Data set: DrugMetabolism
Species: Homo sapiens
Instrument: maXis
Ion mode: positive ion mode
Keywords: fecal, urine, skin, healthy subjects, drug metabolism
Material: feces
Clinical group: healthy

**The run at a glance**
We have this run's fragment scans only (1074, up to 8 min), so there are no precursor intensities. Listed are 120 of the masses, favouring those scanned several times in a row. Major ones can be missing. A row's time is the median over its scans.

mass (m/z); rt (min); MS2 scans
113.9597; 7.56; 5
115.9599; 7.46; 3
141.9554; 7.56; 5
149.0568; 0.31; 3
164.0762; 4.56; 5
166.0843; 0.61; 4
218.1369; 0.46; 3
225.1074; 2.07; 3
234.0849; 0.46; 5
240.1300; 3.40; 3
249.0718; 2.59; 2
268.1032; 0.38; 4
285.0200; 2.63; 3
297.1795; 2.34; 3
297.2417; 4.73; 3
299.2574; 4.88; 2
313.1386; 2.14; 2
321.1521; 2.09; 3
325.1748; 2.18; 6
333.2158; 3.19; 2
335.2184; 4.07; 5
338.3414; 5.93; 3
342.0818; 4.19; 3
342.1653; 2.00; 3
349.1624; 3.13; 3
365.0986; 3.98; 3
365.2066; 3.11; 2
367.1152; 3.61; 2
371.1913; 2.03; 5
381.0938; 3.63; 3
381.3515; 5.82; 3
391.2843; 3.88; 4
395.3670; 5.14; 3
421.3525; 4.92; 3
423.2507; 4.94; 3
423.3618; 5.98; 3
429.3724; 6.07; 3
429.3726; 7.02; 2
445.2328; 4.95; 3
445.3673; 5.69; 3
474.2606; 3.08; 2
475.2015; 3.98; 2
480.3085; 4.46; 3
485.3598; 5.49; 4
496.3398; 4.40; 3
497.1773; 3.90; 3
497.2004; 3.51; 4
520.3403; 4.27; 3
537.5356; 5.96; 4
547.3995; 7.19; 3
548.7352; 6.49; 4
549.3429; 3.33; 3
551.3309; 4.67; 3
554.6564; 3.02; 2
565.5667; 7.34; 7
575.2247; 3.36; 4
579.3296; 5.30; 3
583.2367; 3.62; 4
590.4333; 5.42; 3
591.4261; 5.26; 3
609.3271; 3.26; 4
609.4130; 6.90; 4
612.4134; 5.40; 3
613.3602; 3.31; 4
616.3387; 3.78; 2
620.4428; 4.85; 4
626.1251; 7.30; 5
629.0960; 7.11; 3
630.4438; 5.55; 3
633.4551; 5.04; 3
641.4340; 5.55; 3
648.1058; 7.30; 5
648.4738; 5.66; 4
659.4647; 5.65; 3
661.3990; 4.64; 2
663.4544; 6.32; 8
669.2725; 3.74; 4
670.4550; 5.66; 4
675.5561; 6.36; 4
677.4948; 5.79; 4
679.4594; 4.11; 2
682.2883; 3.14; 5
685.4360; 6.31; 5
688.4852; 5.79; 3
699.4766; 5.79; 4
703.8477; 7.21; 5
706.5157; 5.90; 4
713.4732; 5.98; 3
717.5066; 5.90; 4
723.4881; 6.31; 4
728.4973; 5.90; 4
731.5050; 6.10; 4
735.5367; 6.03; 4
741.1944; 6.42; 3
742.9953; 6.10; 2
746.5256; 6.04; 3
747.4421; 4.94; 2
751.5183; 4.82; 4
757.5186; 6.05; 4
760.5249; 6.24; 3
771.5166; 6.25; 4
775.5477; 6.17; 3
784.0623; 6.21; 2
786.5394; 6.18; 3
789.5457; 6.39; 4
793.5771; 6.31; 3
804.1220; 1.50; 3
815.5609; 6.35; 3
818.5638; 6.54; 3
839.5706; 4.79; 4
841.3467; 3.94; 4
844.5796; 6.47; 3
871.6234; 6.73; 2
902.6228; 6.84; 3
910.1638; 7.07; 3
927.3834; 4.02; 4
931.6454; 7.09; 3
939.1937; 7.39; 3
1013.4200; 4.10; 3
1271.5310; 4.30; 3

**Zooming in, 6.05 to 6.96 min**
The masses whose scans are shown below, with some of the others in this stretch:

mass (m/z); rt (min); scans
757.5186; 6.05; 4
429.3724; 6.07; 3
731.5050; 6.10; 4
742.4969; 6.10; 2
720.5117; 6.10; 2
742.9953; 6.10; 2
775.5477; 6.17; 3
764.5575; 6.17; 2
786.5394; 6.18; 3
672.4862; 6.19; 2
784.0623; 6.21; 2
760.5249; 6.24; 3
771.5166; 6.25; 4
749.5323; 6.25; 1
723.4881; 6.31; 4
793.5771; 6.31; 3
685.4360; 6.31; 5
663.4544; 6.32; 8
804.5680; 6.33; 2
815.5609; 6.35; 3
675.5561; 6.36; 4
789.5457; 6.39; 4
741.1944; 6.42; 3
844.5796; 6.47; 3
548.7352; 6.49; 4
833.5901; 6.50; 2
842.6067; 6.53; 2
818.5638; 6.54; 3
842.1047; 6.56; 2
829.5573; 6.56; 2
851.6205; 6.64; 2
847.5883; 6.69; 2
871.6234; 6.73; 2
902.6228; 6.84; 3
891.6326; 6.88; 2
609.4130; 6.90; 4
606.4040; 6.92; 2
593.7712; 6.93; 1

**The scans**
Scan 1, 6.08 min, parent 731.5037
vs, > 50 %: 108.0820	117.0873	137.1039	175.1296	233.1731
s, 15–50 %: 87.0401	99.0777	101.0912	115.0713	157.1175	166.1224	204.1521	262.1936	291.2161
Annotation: Ion formula probably C41H73NaO7P+. Another ion of the same compound would help confirm this. Much of the strong signal is not assigned to this ion.

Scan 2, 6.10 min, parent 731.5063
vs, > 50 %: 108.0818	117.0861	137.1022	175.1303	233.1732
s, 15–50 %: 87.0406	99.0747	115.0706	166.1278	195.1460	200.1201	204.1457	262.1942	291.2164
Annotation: Ion formula probably C41H73NaO7P+. Another ion of the same compound would help confirm this.

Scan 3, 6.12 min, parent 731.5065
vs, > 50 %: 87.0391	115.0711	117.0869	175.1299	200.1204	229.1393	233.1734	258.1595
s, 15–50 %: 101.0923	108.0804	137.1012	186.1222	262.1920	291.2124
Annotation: Ion formula probably C41H73NaO7P+. Another ion of the same compound would help confirm this.

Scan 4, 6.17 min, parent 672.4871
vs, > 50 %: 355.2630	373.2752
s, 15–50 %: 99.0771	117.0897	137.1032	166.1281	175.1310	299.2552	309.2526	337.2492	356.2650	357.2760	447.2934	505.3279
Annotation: Unassigned.

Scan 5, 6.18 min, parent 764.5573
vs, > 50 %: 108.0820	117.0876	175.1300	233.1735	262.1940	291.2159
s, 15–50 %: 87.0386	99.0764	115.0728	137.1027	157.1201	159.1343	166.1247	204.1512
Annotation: A weak lead: HexCer 36:2;O3, C42H79NO9, [M+Na]+. Another ion of the same compound would help confirm this.
Peaks:
- 291.2159: C15H31O5+
- 233.1735: C12H25O4+
- 157.1201: C9H17O2+
- 108.0820: C7H10N+

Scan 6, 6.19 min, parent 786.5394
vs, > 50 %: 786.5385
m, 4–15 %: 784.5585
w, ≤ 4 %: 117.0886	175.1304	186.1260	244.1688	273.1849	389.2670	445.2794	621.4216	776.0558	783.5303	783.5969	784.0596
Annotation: Appears at about the same time as scan 5, and the two masses fit one molecule, C42H79NO9, as [M+Na]+ there and [M+2Na-H]+ here. Without that clue: Ion formula probably C46H77NO7P+. Another ion of the same compound would help confirm this.

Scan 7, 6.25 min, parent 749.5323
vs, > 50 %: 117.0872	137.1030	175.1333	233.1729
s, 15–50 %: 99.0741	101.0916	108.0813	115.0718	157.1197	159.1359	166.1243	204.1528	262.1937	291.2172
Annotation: Fragments with one fitting formula: 108.0813 C7H10N+.

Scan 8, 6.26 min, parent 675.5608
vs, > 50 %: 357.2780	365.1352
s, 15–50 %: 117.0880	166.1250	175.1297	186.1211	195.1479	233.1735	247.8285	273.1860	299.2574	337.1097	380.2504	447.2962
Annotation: Ion formula probably C42H75O6+. A better scan would help confirm this. Much of the strong signal is not assigned to this ion.

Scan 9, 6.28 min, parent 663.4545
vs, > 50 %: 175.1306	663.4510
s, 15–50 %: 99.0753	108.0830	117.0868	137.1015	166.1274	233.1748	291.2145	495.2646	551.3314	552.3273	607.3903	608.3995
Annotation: Composition C42H64O4P+; not identified further. A better scan would help confirm this. Much of the strong signal is not assigned to this ion.

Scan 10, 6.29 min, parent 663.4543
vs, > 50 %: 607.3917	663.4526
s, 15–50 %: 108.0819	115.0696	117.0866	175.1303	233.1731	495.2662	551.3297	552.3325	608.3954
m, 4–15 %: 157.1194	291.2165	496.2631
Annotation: [M+H]+ of C42H63O4P; a weak lead is Tris(2,4-di-tert-butylphenyl)phosphate, CC(C)(C)c1ccc(OP(=O)(Oc2ccc(C(C)(C)C)cc2C(C)(C)C)Oc2ccc(C(C)(C)C)cc2C(C)(C)C)c(C(C)(C)C)c1 or something close to it.

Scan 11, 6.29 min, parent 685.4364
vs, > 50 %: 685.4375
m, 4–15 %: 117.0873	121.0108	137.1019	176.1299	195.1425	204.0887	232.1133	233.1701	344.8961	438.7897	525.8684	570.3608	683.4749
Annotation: Appears at about the same time as scan 10, and the two masses fit one molecule, C42H63O4P, as [M+H]+ there and [M+Na]+ here. So this ion is probably C42H63NaO4P+.

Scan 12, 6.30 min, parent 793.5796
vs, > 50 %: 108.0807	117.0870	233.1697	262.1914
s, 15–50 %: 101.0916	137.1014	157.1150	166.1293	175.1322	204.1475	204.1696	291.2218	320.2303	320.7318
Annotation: Ion formula probably C44H83NaO8P+. Another ion of the same compound would help confirm this.

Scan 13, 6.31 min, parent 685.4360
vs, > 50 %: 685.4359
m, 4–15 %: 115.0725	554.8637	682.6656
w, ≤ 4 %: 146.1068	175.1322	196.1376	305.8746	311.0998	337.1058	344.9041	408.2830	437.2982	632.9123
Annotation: Comes out with scan 10, and together they fit one molecule, C42H63O4P, as [M+H]+ there and [M+Na]+ here. That would make the ion C42H63NaO4P+.

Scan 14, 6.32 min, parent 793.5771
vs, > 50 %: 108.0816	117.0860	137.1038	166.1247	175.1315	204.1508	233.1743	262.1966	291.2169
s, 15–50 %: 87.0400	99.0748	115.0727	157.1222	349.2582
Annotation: Ion formula probably C44H83NaO8P+. Another ion of the same compound would help confirm this.

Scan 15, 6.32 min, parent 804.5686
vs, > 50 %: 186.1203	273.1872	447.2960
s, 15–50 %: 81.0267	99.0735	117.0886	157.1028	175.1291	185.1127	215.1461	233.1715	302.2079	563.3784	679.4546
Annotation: Ion formula probably C45H79N3O7P+. Another ion of the same compound would help confirm this.

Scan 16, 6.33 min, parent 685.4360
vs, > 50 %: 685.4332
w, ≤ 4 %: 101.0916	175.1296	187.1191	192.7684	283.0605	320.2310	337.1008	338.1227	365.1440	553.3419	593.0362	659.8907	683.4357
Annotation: Elutes with scan 10, and the two masses fit one molecule, C42H63O4P, as [M+H]+ there and [M+Na]+ here. The ion is then C42H63NaO4P+.

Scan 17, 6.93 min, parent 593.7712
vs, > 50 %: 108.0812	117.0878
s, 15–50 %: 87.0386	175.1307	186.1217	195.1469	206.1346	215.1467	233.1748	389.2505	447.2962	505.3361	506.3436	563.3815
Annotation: Fragments with one fitting formula: 108.0812 C7H10N+.

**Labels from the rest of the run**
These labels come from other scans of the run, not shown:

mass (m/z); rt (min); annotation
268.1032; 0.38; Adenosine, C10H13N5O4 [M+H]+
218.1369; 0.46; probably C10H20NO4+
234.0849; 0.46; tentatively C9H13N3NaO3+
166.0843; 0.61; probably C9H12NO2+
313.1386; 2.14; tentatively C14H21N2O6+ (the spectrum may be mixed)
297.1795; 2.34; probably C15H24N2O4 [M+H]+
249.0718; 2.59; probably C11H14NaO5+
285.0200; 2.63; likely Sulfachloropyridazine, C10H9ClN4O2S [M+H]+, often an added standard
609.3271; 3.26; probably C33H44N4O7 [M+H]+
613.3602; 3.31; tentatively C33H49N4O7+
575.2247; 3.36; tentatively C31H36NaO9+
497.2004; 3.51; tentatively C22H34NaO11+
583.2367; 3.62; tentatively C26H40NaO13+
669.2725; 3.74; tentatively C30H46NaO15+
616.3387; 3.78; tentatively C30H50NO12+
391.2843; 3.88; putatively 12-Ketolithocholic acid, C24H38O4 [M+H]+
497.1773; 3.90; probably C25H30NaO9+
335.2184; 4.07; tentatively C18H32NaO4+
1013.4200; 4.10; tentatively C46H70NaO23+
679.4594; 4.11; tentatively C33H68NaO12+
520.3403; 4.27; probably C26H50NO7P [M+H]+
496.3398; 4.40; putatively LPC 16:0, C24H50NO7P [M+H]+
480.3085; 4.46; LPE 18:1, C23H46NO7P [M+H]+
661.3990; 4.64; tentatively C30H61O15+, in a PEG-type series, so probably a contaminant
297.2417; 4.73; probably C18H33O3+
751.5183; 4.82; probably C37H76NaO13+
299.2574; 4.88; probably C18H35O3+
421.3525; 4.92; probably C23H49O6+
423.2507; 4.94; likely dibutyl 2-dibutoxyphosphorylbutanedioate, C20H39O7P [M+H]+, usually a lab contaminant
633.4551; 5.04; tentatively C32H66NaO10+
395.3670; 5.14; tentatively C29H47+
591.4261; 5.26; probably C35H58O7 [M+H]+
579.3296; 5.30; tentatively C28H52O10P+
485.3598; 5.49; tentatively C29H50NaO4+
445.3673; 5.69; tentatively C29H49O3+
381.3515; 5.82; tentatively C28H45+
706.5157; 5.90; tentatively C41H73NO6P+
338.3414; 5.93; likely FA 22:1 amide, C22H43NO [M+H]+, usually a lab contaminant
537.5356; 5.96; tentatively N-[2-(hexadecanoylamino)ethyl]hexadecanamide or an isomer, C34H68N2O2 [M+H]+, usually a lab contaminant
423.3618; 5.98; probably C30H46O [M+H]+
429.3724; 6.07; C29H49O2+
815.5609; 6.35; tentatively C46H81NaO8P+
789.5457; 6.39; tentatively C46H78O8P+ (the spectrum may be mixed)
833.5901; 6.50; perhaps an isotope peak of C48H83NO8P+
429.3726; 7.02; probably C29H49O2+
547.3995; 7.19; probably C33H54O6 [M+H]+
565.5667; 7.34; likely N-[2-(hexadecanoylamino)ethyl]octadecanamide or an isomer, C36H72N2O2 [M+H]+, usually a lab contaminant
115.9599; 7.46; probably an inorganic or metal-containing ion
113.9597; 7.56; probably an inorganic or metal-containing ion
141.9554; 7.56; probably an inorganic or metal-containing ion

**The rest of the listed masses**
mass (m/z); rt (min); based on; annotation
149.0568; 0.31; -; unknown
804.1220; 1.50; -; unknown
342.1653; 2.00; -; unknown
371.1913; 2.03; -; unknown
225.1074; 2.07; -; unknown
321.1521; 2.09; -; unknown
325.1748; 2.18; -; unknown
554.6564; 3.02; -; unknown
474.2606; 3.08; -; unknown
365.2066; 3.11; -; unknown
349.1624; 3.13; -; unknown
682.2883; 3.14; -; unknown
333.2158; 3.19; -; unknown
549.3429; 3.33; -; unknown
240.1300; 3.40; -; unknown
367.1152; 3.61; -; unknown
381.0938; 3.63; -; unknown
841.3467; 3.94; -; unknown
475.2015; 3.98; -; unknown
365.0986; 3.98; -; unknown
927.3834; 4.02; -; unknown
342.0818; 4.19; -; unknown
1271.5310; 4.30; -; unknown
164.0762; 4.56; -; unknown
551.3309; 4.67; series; likely a PEG-type polymer or detergent, in a series with steps of C2H4O
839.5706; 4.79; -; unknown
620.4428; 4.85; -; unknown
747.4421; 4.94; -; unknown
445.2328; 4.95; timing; probably [M+Na]+ of the molecule that gives 423.2507 (likely dibutyl 2-dibutoxyphosphorylbutanedioate), usually a lab contaminant
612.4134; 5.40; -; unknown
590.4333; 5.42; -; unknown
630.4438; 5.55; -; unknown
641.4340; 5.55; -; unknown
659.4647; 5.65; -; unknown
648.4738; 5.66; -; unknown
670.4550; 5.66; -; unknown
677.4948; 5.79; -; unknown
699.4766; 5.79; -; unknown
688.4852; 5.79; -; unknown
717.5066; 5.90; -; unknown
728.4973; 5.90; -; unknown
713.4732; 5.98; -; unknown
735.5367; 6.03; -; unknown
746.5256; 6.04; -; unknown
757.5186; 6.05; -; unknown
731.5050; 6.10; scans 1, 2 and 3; tentatively C41H73NaO7P+ (the spectrum may be mixed)
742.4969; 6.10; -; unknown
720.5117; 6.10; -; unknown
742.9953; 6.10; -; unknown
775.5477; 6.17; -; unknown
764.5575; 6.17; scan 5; tentatively HexCer 36:2;O3, C42H79NO9 [M+Na]+
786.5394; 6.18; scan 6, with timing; tentatively C46H77NO7P+, though it may just be [M+2Na-H]+ of the molecule that gives 764.5575 (tentatively HexCer 36:2;O3)
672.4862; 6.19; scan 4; unknown
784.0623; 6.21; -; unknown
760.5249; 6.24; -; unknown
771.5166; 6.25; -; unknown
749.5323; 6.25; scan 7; unknown
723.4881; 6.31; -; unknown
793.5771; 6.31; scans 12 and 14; tentatively C44H83NaO8P+
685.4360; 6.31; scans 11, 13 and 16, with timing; probably [M+Na]+ of the molecule that gives 663.4544 (tentatively Tris(2,4-di-tert-butylphenyl)phosphate or an isomer), usually a lab contaminant
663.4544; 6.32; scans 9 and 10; tentatively Tris(2,4-di-tert-butylphenyl)phosphate or an isomer, C42H63O4P [M+H]+, usually a lab contaminant
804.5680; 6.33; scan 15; tentatively C45H79N3O7P+
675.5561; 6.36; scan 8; tentatively C42H75O6+ (the spectrum may be mixed)
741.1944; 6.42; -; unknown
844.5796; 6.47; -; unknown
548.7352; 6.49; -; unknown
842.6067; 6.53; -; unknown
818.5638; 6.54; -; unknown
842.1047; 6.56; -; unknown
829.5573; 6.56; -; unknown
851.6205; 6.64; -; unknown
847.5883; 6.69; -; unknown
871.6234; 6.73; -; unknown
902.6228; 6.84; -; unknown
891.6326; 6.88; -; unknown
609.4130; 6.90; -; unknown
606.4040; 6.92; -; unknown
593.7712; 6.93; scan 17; unknown
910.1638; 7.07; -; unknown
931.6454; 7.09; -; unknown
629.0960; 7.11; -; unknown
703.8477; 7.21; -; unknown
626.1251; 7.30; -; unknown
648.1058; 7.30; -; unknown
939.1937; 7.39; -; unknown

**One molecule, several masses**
- At 4.94 min, 2 masses probably come from one molecule, likely dibutyl 2-dibutoxyphosphorylbutanedioate (C20H39O7P), usually a lab contaminant: 423.2507 [M+H]+ and 445.2328 [M+Na]+.
- At 6.32 min, 2 masses probably come from one molecule, tentatively Tris(2,4-di-tert-butylphenyl)phosphate or an isomer (C42H63O4P), usually a lab contaminant: 663.4544 [M+H]+ and 685.4360 [M+Na]+.